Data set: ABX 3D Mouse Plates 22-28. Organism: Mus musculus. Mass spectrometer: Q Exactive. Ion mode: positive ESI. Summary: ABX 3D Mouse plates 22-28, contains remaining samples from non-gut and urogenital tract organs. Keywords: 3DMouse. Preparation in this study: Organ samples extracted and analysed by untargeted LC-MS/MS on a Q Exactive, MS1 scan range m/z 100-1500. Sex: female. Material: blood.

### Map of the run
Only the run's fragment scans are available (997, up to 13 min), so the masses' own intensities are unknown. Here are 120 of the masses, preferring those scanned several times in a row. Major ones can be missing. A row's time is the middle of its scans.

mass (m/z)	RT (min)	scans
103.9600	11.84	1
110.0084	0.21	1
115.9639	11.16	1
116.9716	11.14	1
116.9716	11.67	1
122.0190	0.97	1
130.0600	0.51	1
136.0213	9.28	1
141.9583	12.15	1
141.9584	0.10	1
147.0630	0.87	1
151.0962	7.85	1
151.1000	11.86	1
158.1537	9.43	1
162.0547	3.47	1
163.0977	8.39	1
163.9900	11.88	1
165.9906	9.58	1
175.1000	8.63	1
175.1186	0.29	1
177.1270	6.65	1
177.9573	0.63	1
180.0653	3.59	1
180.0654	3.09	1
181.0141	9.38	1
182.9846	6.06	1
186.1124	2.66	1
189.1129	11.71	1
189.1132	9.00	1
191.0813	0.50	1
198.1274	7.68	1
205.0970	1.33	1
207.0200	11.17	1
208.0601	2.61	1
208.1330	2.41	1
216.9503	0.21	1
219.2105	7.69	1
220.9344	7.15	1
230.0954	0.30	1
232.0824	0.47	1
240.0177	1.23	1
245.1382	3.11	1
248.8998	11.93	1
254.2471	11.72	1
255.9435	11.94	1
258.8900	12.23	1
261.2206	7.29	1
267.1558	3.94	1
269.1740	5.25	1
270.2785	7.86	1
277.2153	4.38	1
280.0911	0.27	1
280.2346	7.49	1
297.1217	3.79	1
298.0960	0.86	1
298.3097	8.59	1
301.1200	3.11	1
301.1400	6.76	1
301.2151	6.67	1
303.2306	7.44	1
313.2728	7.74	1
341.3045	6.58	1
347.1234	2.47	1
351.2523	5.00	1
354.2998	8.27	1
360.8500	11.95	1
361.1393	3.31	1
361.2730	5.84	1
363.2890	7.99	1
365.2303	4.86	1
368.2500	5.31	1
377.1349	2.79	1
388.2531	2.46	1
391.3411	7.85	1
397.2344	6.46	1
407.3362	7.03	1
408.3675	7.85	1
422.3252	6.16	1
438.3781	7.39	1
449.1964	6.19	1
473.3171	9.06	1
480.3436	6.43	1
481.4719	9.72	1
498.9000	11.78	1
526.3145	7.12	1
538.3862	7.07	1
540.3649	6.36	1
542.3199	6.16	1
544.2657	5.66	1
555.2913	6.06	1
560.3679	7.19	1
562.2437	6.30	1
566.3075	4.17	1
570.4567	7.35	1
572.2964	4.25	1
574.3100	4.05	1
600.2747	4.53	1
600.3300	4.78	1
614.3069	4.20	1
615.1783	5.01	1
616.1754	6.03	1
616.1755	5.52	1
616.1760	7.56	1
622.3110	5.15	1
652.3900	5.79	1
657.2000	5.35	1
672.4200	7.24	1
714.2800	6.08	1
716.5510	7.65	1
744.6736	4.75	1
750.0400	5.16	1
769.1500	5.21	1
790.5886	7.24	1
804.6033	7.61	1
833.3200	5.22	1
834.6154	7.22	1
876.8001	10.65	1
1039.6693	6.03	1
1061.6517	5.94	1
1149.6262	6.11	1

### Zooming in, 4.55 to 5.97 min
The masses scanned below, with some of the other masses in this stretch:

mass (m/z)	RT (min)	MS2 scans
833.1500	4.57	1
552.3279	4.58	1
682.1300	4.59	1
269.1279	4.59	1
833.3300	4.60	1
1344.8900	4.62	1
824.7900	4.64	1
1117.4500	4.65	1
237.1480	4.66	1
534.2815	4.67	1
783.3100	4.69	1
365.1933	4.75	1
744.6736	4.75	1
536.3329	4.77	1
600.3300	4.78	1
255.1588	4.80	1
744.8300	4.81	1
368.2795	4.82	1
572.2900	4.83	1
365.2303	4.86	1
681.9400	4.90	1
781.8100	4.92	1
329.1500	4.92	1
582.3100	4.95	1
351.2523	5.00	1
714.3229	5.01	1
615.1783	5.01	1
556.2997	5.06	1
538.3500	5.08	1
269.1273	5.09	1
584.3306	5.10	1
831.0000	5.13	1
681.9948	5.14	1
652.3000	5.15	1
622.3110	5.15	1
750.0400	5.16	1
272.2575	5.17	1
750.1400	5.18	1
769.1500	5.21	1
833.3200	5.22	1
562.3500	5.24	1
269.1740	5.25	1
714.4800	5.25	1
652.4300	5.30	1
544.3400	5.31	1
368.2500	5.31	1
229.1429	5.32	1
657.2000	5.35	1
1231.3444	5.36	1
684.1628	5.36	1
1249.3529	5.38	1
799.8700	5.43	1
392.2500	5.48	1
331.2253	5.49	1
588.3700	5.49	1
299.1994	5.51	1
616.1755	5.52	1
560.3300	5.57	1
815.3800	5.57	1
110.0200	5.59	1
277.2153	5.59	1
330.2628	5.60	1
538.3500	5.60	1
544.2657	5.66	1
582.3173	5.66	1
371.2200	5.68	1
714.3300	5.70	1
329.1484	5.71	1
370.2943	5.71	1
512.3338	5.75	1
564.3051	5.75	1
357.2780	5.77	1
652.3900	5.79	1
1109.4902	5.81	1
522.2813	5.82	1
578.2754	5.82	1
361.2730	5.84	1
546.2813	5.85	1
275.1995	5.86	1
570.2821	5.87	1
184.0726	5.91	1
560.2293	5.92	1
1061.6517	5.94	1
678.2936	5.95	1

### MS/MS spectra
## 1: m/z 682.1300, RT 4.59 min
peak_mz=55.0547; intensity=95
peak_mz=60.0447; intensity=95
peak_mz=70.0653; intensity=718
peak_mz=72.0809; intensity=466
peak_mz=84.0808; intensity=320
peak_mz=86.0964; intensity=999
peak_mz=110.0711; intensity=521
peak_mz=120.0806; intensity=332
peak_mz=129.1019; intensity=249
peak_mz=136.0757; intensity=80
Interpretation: Low-mass fragments fit 136.0757 C8H10NO+, 129.1019 C6H13N2O+, 120.0806 C8H10N+, 110.0711 C5H8N3+, 86.0964 C5H12N+, 84.0808 C5H10N+, 72.0809 C4H10N+, 70.0653 C4H8N+, 60.0447 C2H6NO+, 55.0547 C4H7+. No confident formula. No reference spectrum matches.

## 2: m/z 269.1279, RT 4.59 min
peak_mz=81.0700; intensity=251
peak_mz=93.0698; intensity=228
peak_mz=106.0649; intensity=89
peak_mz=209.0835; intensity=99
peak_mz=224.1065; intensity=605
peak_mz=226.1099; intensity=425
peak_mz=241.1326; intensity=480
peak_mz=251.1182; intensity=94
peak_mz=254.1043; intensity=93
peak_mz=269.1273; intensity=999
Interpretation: Likely formula C16H16N2O2 ([M+H]+, ion C16H17N2O2+). Confidence 0.85.
Annotated peaks: 81.0700 C6H9+ | 93.0698 C7H9+ | 106.0649 C7H8N+ | 209.0835 C14H11NO+• | 224.1065 C15H14NO+ | 226.1099 C14H14N2O+• | 241.1326 C15H17N2O+ | 251.1182 C16H15N2O+ | 254.1043 C15H14N2O2+• | 269.1273 C16H17N2O2+ (precursor)

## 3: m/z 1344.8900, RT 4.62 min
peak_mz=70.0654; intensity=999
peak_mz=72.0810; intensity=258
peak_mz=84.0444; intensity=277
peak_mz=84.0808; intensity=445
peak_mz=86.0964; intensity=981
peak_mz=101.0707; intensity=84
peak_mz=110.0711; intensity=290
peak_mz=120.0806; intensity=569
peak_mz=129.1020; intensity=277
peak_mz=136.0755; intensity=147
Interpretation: Low-mass fragments fit 136.0755 C8H10NO+, 129.1020 C6H13N2O+, 120.0806 C8H10N+, 110.0711 C5H8N3+, 101.0707 C4H9N2O+, 86.0964 C5H12N+, 84.0808 C5H10N+, 84.0444 C4H6NO+, 72.0810 C4H10N+, 70.0654 C4H8N+. No confident formula. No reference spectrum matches.

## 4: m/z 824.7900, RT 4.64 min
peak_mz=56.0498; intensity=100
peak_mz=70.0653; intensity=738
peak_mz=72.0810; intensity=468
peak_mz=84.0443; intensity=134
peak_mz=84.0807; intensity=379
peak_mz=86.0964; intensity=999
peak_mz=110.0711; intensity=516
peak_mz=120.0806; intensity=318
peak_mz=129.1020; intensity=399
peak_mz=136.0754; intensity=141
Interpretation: Low-mass fragments fit 136.0754 C8H10NO+, 129.1020 C6H13N2O+, 120.0806 C8H10N+, 110.0711 C5H8N3+, 86.0964 C5H12N+, 84.0807 C5H10N+, 84.0443 C4H6NO+, 72.0810 C4H10N+, 70.0653 C4H8N+, 56.0498 C3H6N+. No confident formula. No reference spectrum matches.

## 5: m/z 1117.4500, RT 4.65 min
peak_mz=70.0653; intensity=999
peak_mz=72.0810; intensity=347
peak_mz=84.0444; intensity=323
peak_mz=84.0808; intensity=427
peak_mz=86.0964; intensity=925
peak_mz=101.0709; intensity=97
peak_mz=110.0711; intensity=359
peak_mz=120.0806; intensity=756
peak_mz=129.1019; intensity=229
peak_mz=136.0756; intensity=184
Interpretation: Low-mass fragments fit 136.0756 C8H10NO+, 129.1019 C6H13N2O+, 120.0806 C8H10N+, 110.0711 C5H8N3+, 101.0709 C4H9N2O+, 86.0964 C5H12N+, 84.0808 C5H10N+, 84.0444 C4H6NO+, 72.0810 C4H10N+, 70.0653 C4H8N+. No confident formula. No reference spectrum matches.

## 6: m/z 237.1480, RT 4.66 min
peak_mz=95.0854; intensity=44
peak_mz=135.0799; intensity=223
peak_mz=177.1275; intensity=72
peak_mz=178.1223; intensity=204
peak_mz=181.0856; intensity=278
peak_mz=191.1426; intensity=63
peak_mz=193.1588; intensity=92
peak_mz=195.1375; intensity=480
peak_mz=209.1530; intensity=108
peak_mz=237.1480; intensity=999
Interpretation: The ion is C14H21O3+. Confidence 1.00.
Annotated peaks: 95.0854 C7H11+ | 135.0799 C9H11O+ | 177.1275 C12H17O+ | 181.0856 C10H13O3+ | 191.1426 C13H19O+ | 193.1588 C13H21O+ | 195.1375 C12H19O2+ | 209.1530 C13H21O2+ | 237.1480 C14H21O3+ (precursor)

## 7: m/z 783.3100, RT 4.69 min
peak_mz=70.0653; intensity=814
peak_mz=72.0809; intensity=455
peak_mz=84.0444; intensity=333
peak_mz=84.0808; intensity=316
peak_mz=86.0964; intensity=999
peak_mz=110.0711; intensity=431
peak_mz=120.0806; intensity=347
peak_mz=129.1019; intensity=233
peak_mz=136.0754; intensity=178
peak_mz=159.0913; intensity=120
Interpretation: Low-mass fragments fit 159.0913 C10H11N2+, 136.0754 C8H10NO+, 129.1019 C6H13N2O+, 120.0806 C8H10N+, 110.0711 C5H8N3+, 86.0964 C5H12N+, 84.0808 C5H10N+, 84.0444 C4H6NO+, 72.0809 C4H10N+, 70.0653 C4H8N+. No confident formula. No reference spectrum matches.

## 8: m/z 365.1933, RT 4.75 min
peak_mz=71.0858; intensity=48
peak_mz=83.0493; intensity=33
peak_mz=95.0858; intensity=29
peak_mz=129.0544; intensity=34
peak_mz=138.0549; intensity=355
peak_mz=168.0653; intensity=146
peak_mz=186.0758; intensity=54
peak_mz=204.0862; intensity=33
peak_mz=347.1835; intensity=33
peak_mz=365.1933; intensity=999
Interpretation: Best ion formula, uncertain: C18H30NaO6+. A better scan would help confirm this.

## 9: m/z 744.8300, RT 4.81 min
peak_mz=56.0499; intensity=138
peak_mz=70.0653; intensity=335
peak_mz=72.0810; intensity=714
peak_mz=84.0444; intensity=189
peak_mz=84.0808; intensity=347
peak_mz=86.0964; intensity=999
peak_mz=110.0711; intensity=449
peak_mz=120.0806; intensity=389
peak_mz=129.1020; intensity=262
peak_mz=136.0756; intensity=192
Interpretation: Low-mass fragments fit 136.0756 C8H10NO+, 129.1020 C6H13N2O+, 120.0806 C8H10N+, 110.0711 C5H8N3+, 86.0964 C5H12N+, 84.0808 C5H10N+, 84.0444 C4H6NO+, 72.0810 C4H10N+, 70.0653 C4H8N+, 56.0499 C3H6N+. No confident formula. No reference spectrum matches.

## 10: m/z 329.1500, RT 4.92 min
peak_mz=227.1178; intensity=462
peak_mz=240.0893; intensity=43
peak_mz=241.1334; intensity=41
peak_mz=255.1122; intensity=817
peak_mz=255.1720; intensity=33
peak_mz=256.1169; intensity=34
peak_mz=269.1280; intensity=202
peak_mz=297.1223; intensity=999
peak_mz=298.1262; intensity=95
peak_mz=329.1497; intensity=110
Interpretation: Likely formula C18H20N2O4 ([M+H]+, ion C18H21N2O4+). Confidence 0.92.
Annotated peaks: 227.1178 C14H15N2O+ | 241.1334 C15H17N2O+ | 255.1122 C15H15N2O2+ | 269.1280 C16H17N2O2+ | 297.1223 C17H17N2O3+ | 329.1497 C18H21N2O4+ (precursor)
Candidates for C18H20N2O4 [M+H]+, with the chance of each: C=CC1=C(C)C(=O)NC1=Cc1[nH]c(C=O)c(CCC(=O)OC)c1C (0.07) | CCC1=C2CCc3c([nH]c(C=O)c3CCC(=O)OC)C=C2NC1=O (0.07) | C=CC1=C(C)C(=Cc2[nH]c(C=O)c(CCC(=O)OC)c2C)NC1=O (0.07) | not listed (0.79)

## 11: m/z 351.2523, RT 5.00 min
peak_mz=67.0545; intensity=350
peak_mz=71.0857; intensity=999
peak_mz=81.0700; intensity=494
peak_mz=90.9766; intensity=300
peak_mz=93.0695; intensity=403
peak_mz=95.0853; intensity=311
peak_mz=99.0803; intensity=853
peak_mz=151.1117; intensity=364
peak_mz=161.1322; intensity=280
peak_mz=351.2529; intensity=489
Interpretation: Level 3: related to FA 18:3;O, with +C3H4O (+56.0262 Da). So [M+H]+ of C21H34O4. Treat the relationship as a lead only.
Annotated peaks: 67.0545 C5H7+ | 71.0857 C5H11+ | 81.0700 C6H9+ | 93.0695 C7H9+ | 95.0853 C7H11+ | 99.0803 C6H11O+ | 151.1117 C10H15O+ | 161.1322 C12H17+ | 351.2529 C21H35O4+ (precursor)

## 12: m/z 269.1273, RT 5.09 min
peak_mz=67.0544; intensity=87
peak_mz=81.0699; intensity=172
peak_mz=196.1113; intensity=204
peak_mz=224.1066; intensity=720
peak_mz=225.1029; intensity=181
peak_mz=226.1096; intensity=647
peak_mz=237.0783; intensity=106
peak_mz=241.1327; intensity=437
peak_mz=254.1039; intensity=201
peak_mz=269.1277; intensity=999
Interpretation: Likely formula C16H16N2O2 ([M+H]+, ion C16H17N2O2+). Confidence 0.82.
Annotated peaks: 67.0544 C5H7+ | 81.0699 C6H9+ | 196.1113 C14H14N+ | 224.1066 C15H14NO+ | 225.1029 C14H13N2O+ | 226.1096 C14H14N2O+• | 237.0783 C15H11NO2+• | 241.1327 C15H17N2O+ | 254.1039 C15H14N2O2+• | 269.1277 C16H17N2O2+ (precursor)

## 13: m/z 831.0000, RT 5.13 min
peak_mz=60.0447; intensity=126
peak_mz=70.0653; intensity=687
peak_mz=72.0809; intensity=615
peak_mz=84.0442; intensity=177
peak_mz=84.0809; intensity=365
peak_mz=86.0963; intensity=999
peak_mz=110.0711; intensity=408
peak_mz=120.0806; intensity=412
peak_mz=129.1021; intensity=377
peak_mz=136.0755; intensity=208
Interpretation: Low-mass fragments fit 136.0755 C8H10NO+, 129.1021 C6H13N2O+, 120.0806 C8H10N+, 110.0711 C5H8N3+, 86.0963 C5H12N+, 84.0809 C5H10N+, 84.0442 C4H6NO+, 72.0809 C4H10N+, 70.0653 C4H8N+, 60.0447 C2H6NO+. No confident formula. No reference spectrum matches.

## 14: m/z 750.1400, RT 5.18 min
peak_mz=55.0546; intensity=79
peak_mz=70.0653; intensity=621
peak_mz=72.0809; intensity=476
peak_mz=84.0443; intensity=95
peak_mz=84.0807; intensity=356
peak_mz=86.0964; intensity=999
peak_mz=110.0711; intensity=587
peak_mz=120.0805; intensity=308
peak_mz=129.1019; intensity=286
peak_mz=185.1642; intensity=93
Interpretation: Low-mass fragments fit 129.1019 C6H13N2O+, 120.0805 C8H10N+, 110.0711 C5H8N3+, 86.0964 C5H12N+, 84.0807 C5H10N+, 84.0443 C4H6NO+, 72.0809 C4H10N+, 70.0653 C4H8N+, 55.0546 C4H7+. No confident formula. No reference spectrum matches.

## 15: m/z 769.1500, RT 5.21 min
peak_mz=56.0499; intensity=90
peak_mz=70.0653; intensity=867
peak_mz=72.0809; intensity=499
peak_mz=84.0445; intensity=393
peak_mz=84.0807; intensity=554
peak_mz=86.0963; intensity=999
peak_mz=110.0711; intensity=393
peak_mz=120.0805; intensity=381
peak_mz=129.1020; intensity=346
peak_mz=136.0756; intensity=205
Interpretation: Low-mass fragments fit 136.0756 C8H10NO+, 129.1020 C6H13N2O+, 120.0805 C8H10N+, 110.0711 C5H8N3+, 86.0963 C5H12N+, 84.0807 C5H10N+, 84.0445 C4H6NO+, 72.0809 C4H10N+, 70.0653 C4H8N+, 56.0499 C3H6N+. No confident formula. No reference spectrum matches.

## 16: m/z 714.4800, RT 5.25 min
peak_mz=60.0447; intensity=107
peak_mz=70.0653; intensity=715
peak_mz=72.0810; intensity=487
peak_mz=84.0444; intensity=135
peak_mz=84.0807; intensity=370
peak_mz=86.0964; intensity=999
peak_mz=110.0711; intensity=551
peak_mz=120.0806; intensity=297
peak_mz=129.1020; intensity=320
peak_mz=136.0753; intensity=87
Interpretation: Low-mass fragments fit 136.0753 C8H10NO+, 129.1020 C6H13N2O+, 120.0806 C8H10N+, 110.0711 C5H8N3+, 86.0964 C5H12N+, 84.0807 C5H10N+, 84.0444 C4H6NO+, 72.0810 C4H10N+, 70.0653 C4H8N+, 60.0447 C2H6NO+. No confident formula. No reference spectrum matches.

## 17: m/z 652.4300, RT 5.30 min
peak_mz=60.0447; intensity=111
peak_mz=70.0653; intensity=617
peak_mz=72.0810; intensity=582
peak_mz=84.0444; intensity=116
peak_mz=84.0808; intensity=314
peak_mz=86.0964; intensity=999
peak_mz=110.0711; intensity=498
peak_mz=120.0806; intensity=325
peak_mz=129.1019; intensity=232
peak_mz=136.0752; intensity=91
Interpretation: Low-mass fragments fit 136.0752 C8H10NO+, 129.1019 C6H13N2O+, 120.0806 C8H10N+, 110.0711 C5H8N3+, 86.0964 C5H12N+, 84.0808 C5H10N+, 84.0444 C4H6NO+, 72.0810 C4H10N+, 70.0653 C4H8N+, 60.0447 C2H6NO+. Candidate ion formulas, none certain: C38H58N3O6+ 0.13. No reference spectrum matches.

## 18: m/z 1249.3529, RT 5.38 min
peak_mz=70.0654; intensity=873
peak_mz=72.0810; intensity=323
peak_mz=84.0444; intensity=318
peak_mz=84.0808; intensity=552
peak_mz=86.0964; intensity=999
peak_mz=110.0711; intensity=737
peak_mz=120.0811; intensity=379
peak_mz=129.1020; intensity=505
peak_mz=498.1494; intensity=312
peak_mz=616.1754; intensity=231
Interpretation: Low-mass fragments fit 129.1020 C6H13N2O+, 120.0811 C8H10N+, 110.0711 C5H8N3+, 86.0964 C5H12N+, 84.0808 C5H10N+, 84.0444 C4H6NO+, 72.0810 C4H10N+, 70.0654 C4H8N+. No confident formula. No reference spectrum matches.

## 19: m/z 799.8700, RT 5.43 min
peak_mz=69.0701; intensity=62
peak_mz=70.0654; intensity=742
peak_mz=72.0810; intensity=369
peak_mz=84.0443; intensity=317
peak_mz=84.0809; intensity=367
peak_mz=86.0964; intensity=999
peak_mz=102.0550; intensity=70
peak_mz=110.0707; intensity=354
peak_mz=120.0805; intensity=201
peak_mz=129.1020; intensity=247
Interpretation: Low-mass fragments fit 129.1020 C6H13N2O+, 120.0805 C8H10N+, 110.0707 C5H8N3+, 102.0550 C4H8NO2+, 86.0964 C5H12N+, 84.0809 C5H10N+, 84.0443 C4H6NO+, 72.0810 C4H10N+, 70.0654 C4H8N+, 69.0701 C5H9+. No confident formula. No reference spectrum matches.

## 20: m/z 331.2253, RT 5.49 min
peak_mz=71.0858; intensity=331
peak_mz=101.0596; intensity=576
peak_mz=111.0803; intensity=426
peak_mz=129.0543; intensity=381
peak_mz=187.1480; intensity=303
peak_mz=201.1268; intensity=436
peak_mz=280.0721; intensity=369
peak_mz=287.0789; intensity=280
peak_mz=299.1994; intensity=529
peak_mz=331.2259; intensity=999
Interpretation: The ion is C21H31O3+. Confidence 1.00.
Annotated peaks: 71.0858 C5H11+ | 101.0596 C5H9O2+ | 111.0803 C7H11O+ | 129.0543 C6H9O3+ | 187.1480 C14H19+ | 201.1268 C14H17O+ | 299.1994 C20H27O2+ | 331.2259 C21H31O3+ (precursor)

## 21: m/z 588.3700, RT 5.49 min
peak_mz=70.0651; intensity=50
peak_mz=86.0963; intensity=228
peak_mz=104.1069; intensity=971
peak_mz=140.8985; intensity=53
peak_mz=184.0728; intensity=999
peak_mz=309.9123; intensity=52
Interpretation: Low-mass fragments fit 104.1069 C5H14NO+, 86.0963 C5H12N+. Candidate ion formulas, none certain: C28H55NNaO10+ 0.31. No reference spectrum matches.

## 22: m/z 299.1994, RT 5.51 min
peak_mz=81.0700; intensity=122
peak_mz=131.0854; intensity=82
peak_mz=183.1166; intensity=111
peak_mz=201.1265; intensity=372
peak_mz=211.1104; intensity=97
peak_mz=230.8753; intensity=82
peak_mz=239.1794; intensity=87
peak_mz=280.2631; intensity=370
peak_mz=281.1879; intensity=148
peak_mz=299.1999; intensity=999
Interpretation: The ion is C20H27O2+.

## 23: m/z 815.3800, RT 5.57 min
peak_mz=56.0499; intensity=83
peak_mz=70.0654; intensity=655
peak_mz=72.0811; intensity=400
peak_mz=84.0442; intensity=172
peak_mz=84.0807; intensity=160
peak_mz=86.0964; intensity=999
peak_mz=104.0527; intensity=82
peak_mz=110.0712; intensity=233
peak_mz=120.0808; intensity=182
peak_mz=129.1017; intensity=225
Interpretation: Low-mass fragments fit 129.1017 C6H13N2O+, 120.0808 C8H10N+, 110.0712 C5H8N3+, 86.0964 C5H12N+, 84.0807 C5H10N+, 84.0442 C4H6NO+, 72.0811 C4H10N+, 70.0654 C4H8N+, 56.0499 C3H6N+. No confident formula. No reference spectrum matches.

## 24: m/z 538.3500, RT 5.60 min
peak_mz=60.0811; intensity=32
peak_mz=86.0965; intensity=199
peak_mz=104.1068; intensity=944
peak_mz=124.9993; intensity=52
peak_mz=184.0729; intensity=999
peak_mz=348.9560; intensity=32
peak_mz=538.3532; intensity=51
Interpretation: [M+H]+ of LPC 18:1;O, C26H52NO8P. Confidence 0.91.
Annotated peaks: 86.0965 C5H12N+ | 104.1068 C5H14NO+ | 124.9993 C2H6O4P+ | 184.0729 C5H15NO4P+ | 538.3532 C26H53NO8P+ (precursor)

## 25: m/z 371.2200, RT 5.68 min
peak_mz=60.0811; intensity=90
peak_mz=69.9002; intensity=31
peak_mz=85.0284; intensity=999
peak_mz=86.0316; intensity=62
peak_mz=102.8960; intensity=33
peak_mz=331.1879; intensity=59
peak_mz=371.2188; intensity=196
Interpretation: Likely formula C21H32O4 ([M+Na]+, ion C21H32NaO4+). Confidence 0.79.
Annotated peaks: 85.0284 C4H5O2+ | 331.1879 C18H28NaO4+ | 371.2188 C21H32NaO4+ (precursor)
Candidates for C21H32O4 [M+Na]+, with the chance of each: Alfadolone, CC12CC(=O)C3C(CCC4CC(O)CCC43C)C1CCC2C(=O)CO (0.50) | CC(=O)C1(O)CCC2C3CCC4CC(O)CCC4(C)C3C(=O)CC21C (0.16) | CC(=O)C1(O)CCC2C3CC(O)C4CC(=O)CCC4(C)C3CCC21C (0.06) | not listed (0.28)

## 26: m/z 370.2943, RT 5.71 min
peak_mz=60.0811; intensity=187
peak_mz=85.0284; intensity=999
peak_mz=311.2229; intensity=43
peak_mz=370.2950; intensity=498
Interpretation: Lipid: CAR 14:1 (C21H39NO4, [M+H]+).
Annotated peaks: 60.0811 C3H10N+ | 85.0284 C4H5O2+ | 370.2950 C21H40NO4+ (precursor)

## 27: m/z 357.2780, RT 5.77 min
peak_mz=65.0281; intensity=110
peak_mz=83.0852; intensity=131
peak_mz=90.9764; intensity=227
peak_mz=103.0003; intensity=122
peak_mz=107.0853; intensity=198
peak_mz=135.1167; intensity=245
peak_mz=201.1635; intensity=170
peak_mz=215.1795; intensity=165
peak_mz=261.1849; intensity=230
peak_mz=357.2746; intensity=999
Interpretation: Best ion formula, uncertain: C24H37O2+. Confidence 0.78.
Annotated peaks: 83.0852 C6H11+ | 107.0853 C8H11+ | 135.1167 C10H15+ | 201.1635 C15H21+ | 215.1795 C16H23+ | 261.1849 C17H25O2+ | 357.2746 C24H37O2+ (precursor)

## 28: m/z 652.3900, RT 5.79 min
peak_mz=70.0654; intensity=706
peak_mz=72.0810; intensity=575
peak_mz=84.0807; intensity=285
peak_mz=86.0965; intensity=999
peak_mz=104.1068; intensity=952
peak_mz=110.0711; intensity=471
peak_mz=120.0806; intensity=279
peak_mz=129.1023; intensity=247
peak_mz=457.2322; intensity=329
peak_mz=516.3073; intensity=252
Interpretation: Low-mass fragments fit 129.1023 C6H13N2O+, 120.0806 C8H10N+, 110.0711 C5H8N3+, 104.1068 C5H14NO+, 86.0965 C5H12N+, 84.0807 C5H10N+, 72.0810 C4H10N+, 70.0654 C4H8N+. Candidate ion formulas, none certain: C32H54N5O9+ 0.09. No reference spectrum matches.

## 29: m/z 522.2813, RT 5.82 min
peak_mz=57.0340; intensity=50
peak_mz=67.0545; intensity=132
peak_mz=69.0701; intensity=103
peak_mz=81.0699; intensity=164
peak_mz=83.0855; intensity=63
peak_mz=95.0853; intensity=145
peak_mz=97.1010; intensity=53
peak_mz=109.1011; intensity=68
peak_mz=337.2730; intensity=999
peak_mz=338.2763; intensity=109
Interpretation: The ion is C24H45NO9P+. Confidence 0.99.
Annotated peaks: 57.0340 C3H5O+ | 67.0545 C5H7+ | 69.0701 C5H9+ | 81.0699 C6H9+ | 83.0855 C6H11+ | 95.0853 C7H11+ | 97.1010 C7H13+ | 109.1011 C8H13+ | 337.2730 C21H37O3+

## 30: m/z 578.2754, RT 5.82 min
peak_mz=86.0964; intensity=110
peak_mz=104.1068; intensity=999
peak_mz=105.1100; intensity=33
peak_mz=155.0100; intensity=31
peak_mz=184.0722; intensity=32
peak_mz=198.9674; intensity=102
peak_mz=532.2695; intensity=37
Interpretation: Low-mass fragments fit 104.1068 C5H14NO+, 86.0964 C5H12N+. No confident formula. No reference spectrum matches.

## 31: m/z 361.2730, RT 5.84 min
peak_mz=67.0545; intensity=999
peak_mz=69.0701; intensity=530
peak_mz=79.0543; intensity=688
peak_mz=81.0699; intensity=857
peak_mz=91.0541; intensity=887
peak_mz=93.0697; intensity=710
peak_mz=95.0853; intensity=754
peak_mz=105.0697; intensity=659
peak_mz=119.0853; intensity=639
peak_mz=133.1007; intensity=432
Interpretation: The ion is C23H37O3+. Confidence 1.00.
Annotated peaks: 67.0545 C5H7+ | 69.0701 C5H9+ | 79.0543 C6H7+ | 81.0699 C6H9+ | 91.0541 C7H7+ | 93.0697 C7H9+ | 95.0853 C7H11+ | 105.0697 C8H9+ | 119.0853 C9H11+ | 133.1007 C10H13+

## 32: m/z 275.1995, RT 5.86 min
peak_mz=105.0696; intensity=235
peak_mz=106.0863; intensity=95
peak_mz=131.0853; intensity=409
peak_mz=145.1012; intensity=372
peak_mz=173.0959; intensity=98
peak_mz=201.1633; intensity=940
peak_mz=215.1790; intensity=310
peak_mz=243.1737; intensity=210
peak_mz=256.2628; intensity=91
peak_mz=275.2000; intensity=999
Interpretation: The ion is C18H27O2+. Confidence 0.99.
Annotated peaks: 105.0696 C8H9+ | 131.0853 C10H11+ | 145.1012 C11H13+ | 173.0959 C12H13O+ | 201.1633 C15H21+ | 215.1790 C16H23+ | 243.1737 C17H23O+ | 275.2000 C18H27O2+ (precursor)

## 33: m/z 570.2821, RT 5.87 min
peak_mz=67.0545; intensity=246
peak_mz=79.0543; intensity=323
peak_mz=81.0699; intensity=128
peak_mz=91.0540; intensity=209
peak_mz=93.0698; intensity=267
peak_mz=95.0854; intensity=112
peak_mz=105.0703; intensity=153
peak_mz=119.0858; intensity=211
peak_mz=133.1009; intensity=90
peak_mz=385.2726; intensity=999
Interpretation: The ion is C28H45NO9P+. Confidence 1.00.
Annotated peaks: 67.0545 C5H7+ | 79.0543 C6H7+ | 81.0699 C6H9+ | 91.0540 C7H7+ | 93.0698 C7H9+ | 95.0854 C7H11+ | 105.0703 C8H9+ | 119.0858 C9H11+ | 133.1009 C10H13+ | 385.2726 C25H37O3+

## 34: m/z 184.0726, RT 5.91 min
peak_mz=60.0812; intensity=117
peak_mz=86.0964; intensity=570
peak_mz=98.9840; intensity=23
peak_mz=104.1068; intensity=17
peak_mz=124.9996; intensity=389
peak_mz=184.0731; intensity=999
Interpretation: The ion is C5H15NO4P+. Possibly formed in the source. Confidence 1.00.
Annotated peaks: 60.0812 C3H10N+ | 86.0964 C5H12N+ | 98.9840 H4O4P+ | 124.9996 C2H6O4P+ | 184.0731 C5H15NO4P+ (precursor)

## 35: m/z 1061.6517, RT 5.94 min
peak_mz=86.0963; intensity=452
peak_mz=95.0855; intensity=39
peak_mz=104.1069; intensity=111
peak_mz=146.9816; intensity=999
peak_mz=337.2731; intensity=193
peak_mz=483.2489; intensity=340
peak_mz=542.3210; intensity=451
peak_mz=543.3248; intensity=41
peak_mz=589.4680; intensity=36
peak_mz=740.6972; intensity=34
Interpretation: The ion is C52H100N2NaO14P2+. Confidence 0.90.
Annotated peaks: 86.0963 C5H12N+ | 104.1069 C5H14NO+ | 146.9816 C2H5NaO4P+

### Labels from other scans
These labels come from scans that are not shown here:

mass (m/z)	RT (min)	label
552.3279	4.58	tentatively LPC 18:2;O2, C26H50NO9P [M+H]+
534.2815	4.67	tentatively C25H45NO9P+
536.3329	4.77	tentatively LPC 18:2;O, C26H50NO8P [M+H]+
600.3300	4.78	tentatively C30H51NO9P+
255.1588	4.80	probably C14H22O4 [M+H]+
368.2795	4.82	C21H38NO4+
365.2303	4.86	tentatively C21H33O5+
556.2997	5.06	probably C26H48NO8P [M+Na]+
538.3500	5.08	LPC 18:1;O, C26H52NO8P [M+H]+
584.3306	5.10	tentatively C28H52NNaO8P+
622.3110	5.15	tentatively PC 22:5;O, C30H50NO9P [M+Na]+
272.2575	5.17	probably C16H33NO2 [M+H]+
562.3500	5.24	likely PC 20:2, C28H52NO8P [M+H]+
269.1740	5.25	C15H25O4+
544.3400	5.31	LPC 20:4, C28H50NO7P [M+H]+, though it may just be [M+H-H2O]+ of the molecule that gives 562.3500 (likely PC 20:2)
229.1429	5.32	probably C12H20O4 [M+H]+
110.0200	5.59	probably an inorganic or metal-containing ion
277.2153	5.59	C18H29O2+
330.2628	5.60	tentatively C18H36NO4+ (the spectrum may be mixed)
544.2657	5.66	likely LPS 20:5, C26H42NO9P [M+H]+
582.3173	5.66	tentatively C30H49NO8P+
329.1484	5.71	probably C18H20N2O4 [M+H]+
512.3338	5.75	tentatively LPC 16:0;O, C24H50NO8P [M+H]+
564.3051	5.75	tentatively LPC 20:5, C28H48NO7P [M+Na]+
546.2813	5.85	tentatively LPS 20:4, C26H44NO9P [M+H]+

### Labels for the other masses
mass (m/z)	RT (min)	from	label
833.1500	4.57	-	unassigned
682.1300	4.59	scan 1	unassigned
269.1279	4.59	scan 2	probably C16H16N2O2 [M+H]+
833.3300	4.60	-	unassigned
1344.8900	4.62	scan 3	unassigned
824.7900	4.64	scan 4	unassigned
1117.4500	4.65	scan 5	unassigned
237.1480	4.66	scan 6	C14H21O3+
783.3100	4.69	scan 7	unassigned
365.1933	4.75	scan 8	tentatively C18H30NaO6+
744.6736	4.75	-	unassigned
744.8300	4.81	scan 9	unassigned
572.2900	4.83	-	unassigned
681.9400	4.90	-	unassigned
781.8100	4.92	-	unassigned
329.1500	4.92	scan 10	probably C18H20N2O4 [M+H]+
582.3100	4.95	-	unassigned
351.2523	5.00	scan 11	probably C21H34O4 [M+H]+
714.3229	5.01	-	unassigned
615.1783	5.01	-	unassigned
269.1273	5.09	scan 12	probably C16H16N2O2 [M+H]+
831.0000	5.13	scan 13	unassigned
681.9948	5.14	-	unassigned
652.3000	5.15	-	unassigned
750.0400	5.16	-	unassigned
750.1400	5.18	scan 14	unassigned
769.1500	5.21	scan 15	unassigned
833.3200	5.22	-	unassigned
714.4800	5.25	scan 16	unassigned
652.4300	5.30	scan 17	unassigned
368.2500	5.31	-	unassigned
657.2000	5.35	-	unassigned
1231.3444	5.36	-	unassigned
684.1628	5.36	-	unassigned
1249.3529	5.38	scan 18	unassigned
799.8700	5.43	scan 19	unassigned
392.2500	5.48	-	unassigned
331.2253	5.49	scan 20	C21H31O3+
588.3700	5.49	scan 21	unassigned
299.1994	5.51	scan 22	probably C20H27O2+
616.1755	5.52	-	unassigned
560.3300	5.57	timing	probably [M+Na]+ of the molecule that gives 538.3500 (LPC 18:1;O)
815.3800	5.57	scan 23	unassigned
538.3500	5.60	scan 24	LPC 18:1;O, C26H52NO8P [M+H]+
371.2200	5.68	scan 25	probably C21H32O4 [M+Na]+
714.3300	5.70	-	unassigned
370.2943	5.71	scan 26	CAR 14:1, C21H39NO4 [M+H]+
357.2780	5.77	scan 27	tentatively C24H37O2+
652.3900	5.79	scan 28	unassigned
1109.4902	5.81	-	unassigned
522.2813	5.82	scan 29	C24H45NO9P+
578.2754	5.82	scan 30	unassigned
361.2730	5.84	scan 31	C23H37O3+
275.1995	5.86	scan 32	C18H27O2+
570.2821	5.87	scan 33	C28H45NO9P+
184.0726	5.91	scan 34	C5H15NO4P+
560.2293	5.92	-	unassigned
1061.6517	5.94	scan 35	C52H100N2NaO14P2+
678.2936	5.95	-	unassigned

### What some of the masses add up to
- At 5.60 min, 2 masses probably come from one molecule, LPC 18:1;O (C26H52NO8P): 538.3500 [M+H]+ and 560.3300 [M+Na]+.